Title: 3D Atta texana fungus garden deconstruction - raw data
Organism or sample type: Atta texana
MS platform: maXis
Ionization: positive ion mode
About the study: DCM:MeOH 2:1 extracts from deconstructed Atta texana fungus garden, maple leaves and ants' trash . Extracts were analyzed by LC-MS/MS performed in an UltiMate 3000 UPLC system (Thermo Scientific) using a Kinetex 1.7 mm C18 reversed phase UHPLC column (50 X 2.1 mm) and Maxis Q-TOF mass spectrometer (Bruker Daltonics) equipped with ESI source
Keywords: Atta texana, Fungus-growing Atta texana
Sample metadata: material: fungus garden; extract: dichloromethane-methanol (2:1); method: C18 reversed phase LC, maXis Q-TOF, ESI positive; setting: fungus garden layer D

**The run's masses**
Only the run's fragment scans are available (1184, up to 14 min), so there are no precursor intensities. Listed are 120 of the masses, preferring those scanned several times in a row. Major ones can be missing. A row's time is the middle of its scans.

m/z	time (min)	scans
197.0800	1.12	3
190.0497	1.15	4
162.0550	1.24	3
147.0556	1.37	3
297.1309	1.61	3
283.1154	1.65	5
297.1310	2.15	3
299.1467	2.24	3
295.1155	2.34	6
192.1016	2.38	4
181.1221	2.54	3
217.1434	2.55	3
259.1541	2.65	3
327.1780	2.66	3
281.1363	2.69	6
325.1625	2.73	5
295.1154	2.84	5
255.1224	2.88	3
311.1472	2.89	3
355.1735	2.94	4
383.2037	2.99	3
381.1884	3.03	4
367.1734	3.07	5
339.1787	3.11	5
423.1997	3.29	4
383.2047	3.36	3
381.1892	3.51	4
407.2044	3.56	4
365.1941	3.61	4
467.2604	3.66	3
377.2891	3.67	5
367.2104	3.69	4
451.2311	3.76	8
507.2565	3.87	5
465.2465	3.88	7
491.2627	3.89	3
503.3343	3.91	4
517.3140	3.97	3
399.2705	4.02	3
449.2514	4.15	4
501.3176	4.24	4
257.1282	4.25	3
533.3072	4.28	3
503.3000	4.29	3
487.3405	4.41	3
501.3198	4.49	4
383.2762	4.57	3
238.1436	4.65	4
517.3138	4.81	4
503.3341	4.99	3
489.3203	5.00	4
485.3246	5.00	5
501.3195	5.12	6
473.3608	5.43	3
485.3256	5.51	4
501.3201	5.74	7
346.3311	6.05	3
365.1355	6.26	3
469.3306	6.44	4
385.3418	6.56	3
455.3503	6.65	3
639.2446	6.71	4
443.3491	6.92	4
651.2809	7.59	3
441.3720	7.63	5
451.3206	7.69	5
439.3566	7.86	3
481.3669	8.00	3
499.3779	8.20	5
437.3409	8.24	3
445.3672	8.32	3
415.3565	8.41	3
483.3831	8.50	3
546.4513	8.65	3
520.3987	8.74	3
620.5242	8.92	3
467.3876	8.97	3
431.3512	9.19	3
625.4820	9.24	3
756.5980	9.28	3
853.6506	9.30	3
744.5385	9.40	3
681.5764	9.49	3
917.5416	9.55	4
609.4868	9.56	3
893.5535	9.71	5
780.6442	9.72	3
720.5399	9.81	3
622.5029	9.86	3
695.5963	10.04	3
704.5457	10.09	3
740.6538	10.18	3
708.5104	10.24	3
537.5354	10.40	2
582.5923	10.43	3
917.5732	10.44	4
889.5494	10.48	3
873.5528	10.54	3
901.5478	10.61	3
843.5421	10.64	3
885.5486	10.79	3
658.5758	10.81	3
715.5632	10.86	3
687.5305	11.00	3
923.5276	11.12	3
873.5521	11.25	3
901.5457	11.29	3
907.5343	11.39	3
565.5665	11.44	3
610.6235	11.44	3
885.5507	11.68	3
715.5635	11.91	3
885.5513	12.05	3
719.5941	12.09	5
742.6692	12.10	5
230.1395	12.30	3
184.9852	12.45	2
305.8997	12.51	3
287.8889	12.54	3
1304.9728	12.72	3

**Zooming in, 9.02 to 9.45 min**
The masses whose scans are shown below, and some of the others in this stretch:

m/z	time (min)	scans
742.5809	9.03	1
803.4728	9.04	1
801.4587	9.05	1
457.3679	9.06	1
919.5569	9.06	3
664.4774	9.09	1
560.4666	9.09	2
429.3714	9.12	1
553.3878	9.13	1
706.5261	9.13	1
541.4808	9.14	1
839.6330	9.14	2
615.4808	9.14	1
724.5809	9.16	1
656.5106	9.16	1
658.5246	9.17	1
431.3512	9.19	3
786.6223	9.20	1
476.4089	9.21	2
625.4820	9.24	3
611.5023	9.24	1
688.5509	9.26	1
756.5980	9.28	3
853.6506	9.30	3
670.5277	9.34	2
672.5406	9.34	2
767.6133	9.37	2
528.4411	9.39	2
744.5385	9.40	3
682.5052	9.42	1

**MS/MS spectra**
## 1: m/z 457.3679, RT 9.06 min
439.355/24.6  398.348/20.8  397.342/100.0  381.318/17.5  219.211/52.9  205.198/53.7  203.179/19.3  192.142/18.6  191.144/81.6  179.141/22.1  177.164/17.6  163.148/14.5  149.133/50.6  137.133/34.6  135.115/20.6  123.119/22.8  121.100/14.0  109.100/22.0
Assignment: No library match. Formula: undetermined. Fragments with one fitting formula: 163.148 C12H19+, 149.133 C11H17+, 109.100 C8H13+.

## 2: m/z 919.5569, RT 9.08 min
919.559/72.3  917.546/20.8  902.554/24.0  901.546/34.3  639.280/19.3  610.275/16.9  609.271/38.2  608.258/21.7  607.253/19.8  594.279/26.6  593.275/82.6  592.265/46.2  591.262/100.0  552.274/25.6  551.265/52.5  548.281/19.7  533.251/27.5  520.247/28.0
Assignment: Ion C55H75N4O8+, likely [M+H]+ of C55H74N4O8; structure open. Confidence 0.75.
Peak formulas, by exact mass:
520.247 C34H34NO4+
533.251 C32H37O7+
548.281 C36H38NO4+
552.274 C35H38NO5+
591.262 C35H35N4O5+
593.275 C35H37N4O5+
607.253 C35H35N4O6+
609.271 C35H37N4O6+
639.280 C36H39N4O7+
901.546 C55H73N4O7+ (loss of H2O)
902.554 C55H74N4O7+•
919.559 precursor

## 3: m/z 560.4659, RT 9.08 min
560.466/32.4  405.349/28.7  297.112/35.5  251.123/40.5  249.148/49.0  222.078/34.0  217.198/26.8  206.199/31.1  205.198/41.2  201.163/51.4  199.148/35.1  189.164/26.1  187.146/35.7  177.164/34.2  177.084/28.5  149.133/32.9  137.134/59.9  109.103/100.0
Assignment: Tentative composition C33H63NNaO4+. This ion alone may not settle the call.

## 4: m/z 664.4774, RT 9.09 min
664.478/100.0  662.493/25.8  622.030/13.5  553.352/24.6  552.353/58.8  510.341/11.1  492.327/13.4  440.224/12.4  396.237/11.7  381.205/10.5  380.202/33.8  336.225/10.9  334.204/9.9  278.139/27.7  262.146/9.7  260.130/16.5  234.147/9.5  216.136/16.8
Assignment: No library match. Formula: undetermined.

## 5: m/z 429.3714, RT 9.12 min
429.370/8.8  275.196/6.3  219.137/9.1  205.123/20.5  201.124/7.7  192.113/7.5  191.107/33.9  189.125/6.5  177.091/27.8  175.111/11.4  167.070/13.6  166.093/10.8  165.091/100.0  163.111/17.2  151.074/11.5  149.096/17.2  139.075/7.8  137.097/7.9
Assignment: Tentative composition C29H49O2+. Confidence 0.58.
Peak formulas, by exact mass:
139.075 C8H11O2+
149.096 C10H13O+
151.074 C9H11O2+
163.111 C11H15O+
165.091 C10H13O2+
175.111 C12H15O+
177.091 C11H13O2+
191.107 C12H15O2+
205.123 C13H17O2+
219.137 C14H19O2+
429.370 precursor

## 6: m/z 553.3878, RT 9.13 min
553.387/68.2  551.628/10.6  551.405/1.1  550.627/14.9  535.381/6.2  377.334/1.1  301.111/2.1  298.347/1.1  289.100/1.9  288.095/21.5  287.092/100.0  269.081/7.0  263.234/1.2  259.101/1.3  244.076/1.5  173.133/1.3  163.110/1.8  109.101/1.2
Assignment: Ion C35H53O5+, likely [M+H]+ of C35H52O5; structure open. Confidence 0.89. Likely class: Prenol lipids.
Peak formulas, by exact mass:
269.081 C16H13O4+
287.092 C16H15O5+
553.387 precursor

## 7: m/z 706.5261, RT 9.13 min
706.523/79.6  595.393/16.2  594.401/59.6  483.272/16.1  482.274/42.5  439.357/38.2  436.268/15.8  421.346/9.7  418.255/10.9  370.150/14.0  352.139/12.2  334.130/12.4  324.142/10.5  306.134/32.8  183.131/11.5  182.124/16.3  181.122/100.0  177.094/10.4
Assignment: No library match. Formula: undetermined.

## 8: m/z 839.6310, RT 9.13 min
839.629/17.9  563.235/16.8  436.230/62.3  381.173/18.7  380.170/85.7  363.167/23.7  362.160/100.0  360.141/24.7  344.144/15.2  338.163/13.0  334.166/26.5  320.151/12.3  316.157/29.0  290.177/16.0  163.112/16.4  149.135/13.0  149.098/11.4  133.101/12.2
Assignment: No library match. Formula: undetermined. Fragments with one fitting formula: 163.112 C11H15O+.

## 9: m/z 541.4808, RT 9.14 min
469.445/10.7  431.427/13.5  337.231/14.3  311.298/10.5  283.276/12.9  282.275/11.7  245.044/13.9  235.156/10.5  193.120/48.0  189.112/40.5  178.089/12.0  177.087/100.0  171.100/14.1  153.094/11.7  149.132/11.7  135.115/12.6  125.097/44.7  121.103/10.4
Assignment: Tentative composition C33H65O5+. This scan alone may not settle the call. Much of the strong signal is not assigned to this ion.

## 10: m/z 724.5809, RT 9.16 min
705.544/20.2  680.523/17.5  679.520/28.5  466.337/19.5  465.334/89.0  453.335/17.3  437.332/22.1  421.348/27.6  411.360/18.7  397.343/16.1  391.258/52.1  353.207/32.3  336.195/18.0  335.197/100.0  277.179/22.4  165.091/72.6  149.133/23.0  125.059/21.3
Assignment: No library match. Formula: undetermined. Fragments with one fitting formula: 165.091 C10H13O2+, 149.133 C11H17+.

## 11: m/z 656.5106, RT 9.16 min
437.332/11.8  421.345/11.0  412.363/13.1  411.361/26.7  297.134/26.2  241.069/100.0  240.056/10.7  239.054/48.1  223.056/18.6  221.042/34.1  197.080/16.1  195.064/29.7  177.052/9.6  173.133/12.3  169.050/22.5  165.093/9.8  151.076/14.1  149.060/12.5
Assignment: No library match. Formula: undetermined. Fragments with one fitting formula: 173.133 C13H17+.

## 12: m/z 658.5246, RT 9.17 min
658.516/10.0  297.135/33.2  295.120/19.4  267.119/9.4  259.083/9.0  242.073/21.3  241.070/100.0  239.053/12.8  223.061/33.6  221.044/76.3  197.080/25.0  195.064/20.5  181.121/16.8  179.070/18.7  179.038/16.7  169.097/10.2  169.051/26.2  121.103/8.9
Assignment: Tentative composition C37H72NO8+. Confidence 0.55.
Peak formulas, by exact mass:
179.070 C10H11O3+
195.064 C10H11O4+
197.080 C10H13O4+
221.044 C11H9O5+
241.070 C11H13O6+

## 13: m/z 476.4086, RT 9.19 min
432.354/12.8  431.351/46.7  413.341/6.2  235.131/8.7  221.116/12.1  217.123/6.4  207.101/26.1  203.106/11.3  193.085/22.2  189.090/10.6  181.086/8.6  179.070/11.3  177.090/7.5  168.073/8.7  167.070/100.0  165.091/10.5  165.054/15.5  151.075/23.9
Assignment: Tentative composition C30H54NO3+. This scan alone may not settle the call. Confidence 0.81.
Peak formulas, by exact mass:
151.075 C9H11O2+
165.054 C9H9O3+
165.091 C10H13O2+
167.070 C9H11O3+
177.090 C11H13O2+
179.070 C10H11O3+
181.086 C10H13O3+
189.090 C12H13O2+
193.085 C11H13O3+
203.106 C13H15O2+
207.101 C12H15O3+
217.123 C14H17O2+
221.116 C13H17O3+
413.341 C28H45O2+
431.351 C28H47O3+ (loss of C2H7N)

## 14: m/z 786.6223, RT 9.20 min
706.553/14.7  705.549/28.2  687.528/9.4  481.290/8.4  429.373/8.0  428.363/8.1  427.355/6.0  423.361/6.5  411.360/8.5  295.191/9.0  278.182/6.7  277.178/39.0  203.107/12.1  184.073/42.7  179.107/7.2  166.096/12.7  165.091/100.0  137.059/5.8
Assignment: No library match. Formula: undetermined. Fragments with one fitting formula: 165.091 C10H13O2+.

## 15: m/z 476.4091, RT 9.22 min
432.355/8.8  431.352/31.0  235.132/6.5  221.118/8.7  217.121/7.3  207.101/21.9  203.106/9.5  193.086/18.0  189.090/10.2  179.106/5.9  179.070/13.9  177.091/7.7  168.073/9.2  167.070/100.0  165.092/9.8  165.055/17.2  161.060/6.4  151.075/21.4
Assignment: Tentative composition C30H54NO3+. This scan alone may not settle the call. Confidence 0.81.
Peak formulas, by exact mass:
151.075 C9H11O2+
161.060 C10H9O2+
165.055 C9H9O3+
167.070 C9H11O3+
177.091 C11H13O2+
179.070 C10H11O3+
179.106 C11H15O2+
189.090 C12H13O2+
193.086 C11H13O3+
203.106 C13H15O2+
207.101 C12H15O3+
217.121 C14H17O2+
221.118 C13H17O3+
235.132 C14H19O3+
431.352 C28H47O3+ (loss of C2H7N)

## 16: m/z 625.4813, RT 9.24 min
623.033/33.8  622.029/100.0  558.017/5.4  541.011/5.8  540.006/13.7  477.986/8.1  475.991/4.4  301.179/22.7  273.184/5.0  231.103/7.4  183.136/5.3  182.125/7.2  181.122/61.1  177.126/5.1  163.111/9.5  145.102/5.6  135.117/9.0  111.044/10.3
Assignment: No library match. Formula: undetermined. Fragments with one fitting formula: 145.102 C11H13+, 135.117 C10H15+.

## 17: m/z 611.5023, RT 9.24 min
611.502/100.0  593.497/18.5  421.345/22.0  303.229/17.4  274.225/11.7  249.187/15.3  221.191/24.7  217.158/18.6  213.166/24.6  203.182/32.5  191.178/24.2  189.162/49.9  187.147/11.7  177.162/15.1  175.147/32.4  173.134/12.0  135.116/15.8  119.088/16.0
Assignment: Tentative composition C40H67O4+. This scan alone may not settle the call.

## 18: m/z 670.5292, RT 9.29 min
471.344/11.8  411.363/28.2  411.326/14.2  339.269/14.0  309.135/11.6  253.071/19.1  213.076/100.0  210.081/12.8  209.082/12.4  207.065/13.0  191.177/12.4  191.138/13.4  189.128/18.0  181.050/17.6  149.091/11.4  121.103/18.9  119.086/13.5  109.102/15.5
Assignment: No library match. Formula: undetermined. Fragments with one fitting formula: 149.091 C5H13N2O3+, 119.086 C9H11+, 109.102 C8H13+.

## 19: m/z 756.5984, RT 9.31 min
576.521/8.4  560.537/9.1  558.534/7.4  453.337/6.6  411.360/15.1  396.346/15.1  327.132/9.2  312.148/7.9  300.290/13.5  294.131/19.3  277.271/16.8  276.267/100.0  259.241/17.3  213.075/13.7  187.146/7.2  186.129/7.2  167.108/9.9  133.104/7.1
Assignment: Ion C43H82NO9+, likely [M+H]+ of C43H81NO9; structure open. Confidence 0.80. Likely class: Sphingolipids.
Peak formulas, by exact mass:
213.075 C10H13O5+
259.241 C19H31+
276.267 C19H34N+
300.290 C18H38NO2+
396.346 C24H46NO3+
411.360 C29H47O+
560.537 C37H70NO2+
576.521 C33H70NO6+

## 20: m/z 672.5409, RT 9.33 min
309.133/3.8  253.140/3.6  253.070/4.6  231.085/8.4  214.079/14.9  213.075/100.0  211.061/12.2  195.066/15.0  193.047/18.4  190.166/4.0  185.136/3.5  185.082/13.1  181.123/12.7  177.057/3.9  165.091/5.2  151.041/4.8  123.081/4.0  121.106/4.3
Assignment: Tentative composition C38H74NO8+. Confidence 0.63.
Peak formulas, by exact mass:
165.091 C10H13O2+
181.123 C11H17O2+
213.075 C10H13O5+
231.085 C10H15O6+
253.070 C12H13O6+

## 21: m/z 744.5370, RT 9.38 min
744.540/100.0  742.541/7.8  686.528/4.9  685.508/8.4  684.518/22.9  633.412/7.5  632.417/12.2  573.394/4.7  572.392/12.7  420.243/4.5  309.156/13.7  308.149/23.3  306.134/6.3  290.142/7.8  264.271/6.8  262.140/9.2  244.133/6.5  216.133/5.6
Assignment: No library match. Formula: undetermined. Precursor loses C2H4O2 to 684.518.

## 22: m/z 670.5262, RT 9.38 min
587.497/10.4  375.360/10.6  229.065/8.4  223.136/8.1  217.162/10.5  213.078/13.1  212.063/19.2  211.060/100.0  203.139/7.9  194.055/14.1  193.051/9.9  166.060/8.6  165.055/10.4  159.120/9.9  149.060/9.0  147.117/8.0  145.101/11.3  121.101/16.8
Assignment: Ion C38H72NO8+, likely [M+NH4]+ of C38H68O8; structure open. This scan alone may not settle the call. Confidence 0.75.
Structure candidates for C38H68O8 [M+NH4]+, most likely first:
15% CCCCCCCCCCCCC(O)C1CCC(C(O)CCCC2OC(C)(C)OC2CCCCCC(O)CC2=CC(C)OC2=O)O1
9% CCCCCCCCCCCCC(O)C1CCC(C(O)CCC2CC(CCCCCC(O)CC3=CC(C)OC3=O)OC(C)(C)O2)O1
7% CCCCCCCCCCCCC1OC(C)(C)OC1CCC(O)C1CCC(CC(O)CCCCCC(O)CC2=CC(C)OC2=O)O1
4% CCCCCCCCCCCCC(O)C1CCC(C(O)CCC(O)C2CCC(CCCCCCC(O)CC3=CC(C)OC3=O)O2)O1
65% something else
Peak formulas, by exact mass:
145.101 C11H13+
147.117 C11H15+
149.060 C9H9O2+
165.055 C9H9O3+
211.060 C10H11O5+
213.078 C13H11NO2+•

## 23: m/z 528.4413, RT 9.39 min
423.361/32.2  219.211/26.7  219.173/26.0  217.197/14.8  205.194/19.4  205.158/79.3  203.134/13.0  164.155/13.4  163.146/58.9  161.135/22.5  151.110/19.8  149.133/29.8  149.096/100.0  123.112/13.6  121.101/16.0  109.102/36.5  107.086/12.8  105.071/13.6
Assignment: Ion C34H58NO3+, likely [M+NH4]+ of C34H54O3; structure open. Confidence 0.79.
Peak formulas, by exact mass:
107.086 C8H11+
109.102 C8H13+
149.096 C10H13O+
149.133 C11H17+
205.158 C14H21O+
205.194 C15H25+
219.173 C15H23O+
219.211 C16H27+
423.361 C30H47O+

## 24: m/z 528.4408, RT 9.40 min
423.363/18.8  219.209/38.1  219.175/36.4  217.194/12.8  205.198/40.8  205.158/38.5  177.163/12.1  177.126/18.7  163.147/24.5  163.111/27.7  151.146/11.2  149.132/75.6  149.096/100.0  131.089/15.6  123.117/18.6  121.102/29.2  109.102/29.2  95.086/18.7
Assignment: Ion C34H58NO3+, likely [M+NH4]+ of C34H54O3; structure open. Confidence 0.78.
Peak formulas, by exact mass:
95.086 C7H11+
123.117 C9H15+
149.096 C10H13O+
149.132 C11H17+
163.111 C11H15O+
163.147 C12H19+
177.163 C13H21+
205.158 C14H21O+
217.194 C16H25+
219.175 C15H23O+
423.363 C30H47O+

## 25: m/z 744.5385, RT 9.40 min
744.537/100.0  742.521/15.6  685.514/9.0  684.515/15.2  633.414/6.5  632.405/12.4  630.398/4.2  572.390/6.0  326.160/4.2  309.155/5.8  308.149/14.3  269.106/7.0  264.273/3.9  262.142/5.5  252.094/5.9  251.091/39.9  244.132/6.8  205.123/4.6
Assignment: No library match. Formula: undetermined. Precursor loses C2H4O2 to 684.515.

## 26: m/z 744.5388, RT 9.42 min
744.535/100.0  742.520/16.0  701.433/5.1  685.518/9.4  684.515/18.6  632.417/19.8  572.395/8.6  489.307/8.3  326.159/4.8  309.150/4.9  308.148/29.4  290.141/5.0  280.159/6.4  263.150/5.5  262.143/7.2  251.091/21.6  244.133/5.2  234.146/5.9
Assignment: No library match. Formula: undetermined.

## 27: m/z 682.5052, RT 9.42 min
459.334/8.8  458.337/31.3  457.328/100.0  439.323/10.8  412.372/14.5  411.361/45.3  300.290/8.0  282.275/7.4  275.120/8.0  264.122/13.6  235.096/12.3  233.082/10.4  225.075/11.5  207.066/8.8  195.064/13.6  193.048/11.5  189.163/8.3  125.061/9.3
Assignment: Tentative composition C42H68NO6+. This scan alone may not settle the call. Confidence 0.74.
Peak formulas, by exact mass:
189.163 C14H21+
207.066 C11H11O4+
225.075 C11H13O5+
233.082 C13H13O4+
235.096 C13H15O4+
264.122 C14H18NO4+
300.290 C18H38NO2+
411.361 C29H47O+
439.323 C29H43O3+
457.328 C29H45O4+
458.337 C29H46O4+•

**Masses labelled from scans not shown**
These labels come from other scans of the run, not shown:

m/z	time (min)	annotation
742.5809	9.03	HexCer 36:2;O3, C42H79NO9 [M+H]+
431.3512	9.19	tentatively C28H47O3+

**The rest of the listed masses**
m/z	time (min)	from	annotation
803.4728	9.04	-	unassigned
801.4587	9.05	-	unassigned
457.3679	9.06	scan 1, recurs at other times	unassigned (perhaps background, or a peak's tail)
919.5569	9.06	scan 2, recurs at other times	probably C55H74N4O8 [M+H]+ (perhaps background, or a peak's tail)
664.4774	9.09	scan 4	unassigned
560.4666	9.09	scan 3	tentatively C33H63NNaO4+
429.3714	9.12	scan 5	tentatively C29H49O2+
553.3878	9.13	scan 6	probably C35H52O5 [M+H]+
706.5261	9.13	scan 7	unassigned
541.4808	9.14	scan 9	tentatively C33H65O5+ (the spectrum may be mixed)
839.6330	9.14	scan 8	unassigned
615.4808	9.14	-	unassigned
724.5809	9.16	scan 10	unassigned
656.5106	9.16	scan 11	unassigned
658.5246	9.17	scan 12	tentatively C37H72NO8+
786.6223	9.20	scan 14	unassigned
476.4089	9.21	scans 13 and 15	tentatively C30H54NO3+
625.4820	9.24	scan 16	unassigned
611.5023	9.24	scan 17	tentatively C40H67O4+
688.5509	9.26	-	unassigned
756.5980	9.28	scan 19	probably C43H81NO9 [M+H]+
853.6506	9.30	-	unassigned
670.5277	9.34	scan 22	probably C38H68O8 [M+NH4]+
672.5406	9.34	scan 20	tentatively C38H74NO8+
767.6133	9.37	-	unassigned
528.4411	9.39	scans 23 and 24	probably C34H54O3 [M+NH4]+
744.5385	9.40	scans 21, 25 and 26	unassigned
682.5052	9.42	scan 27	tentatively C42H68NO6+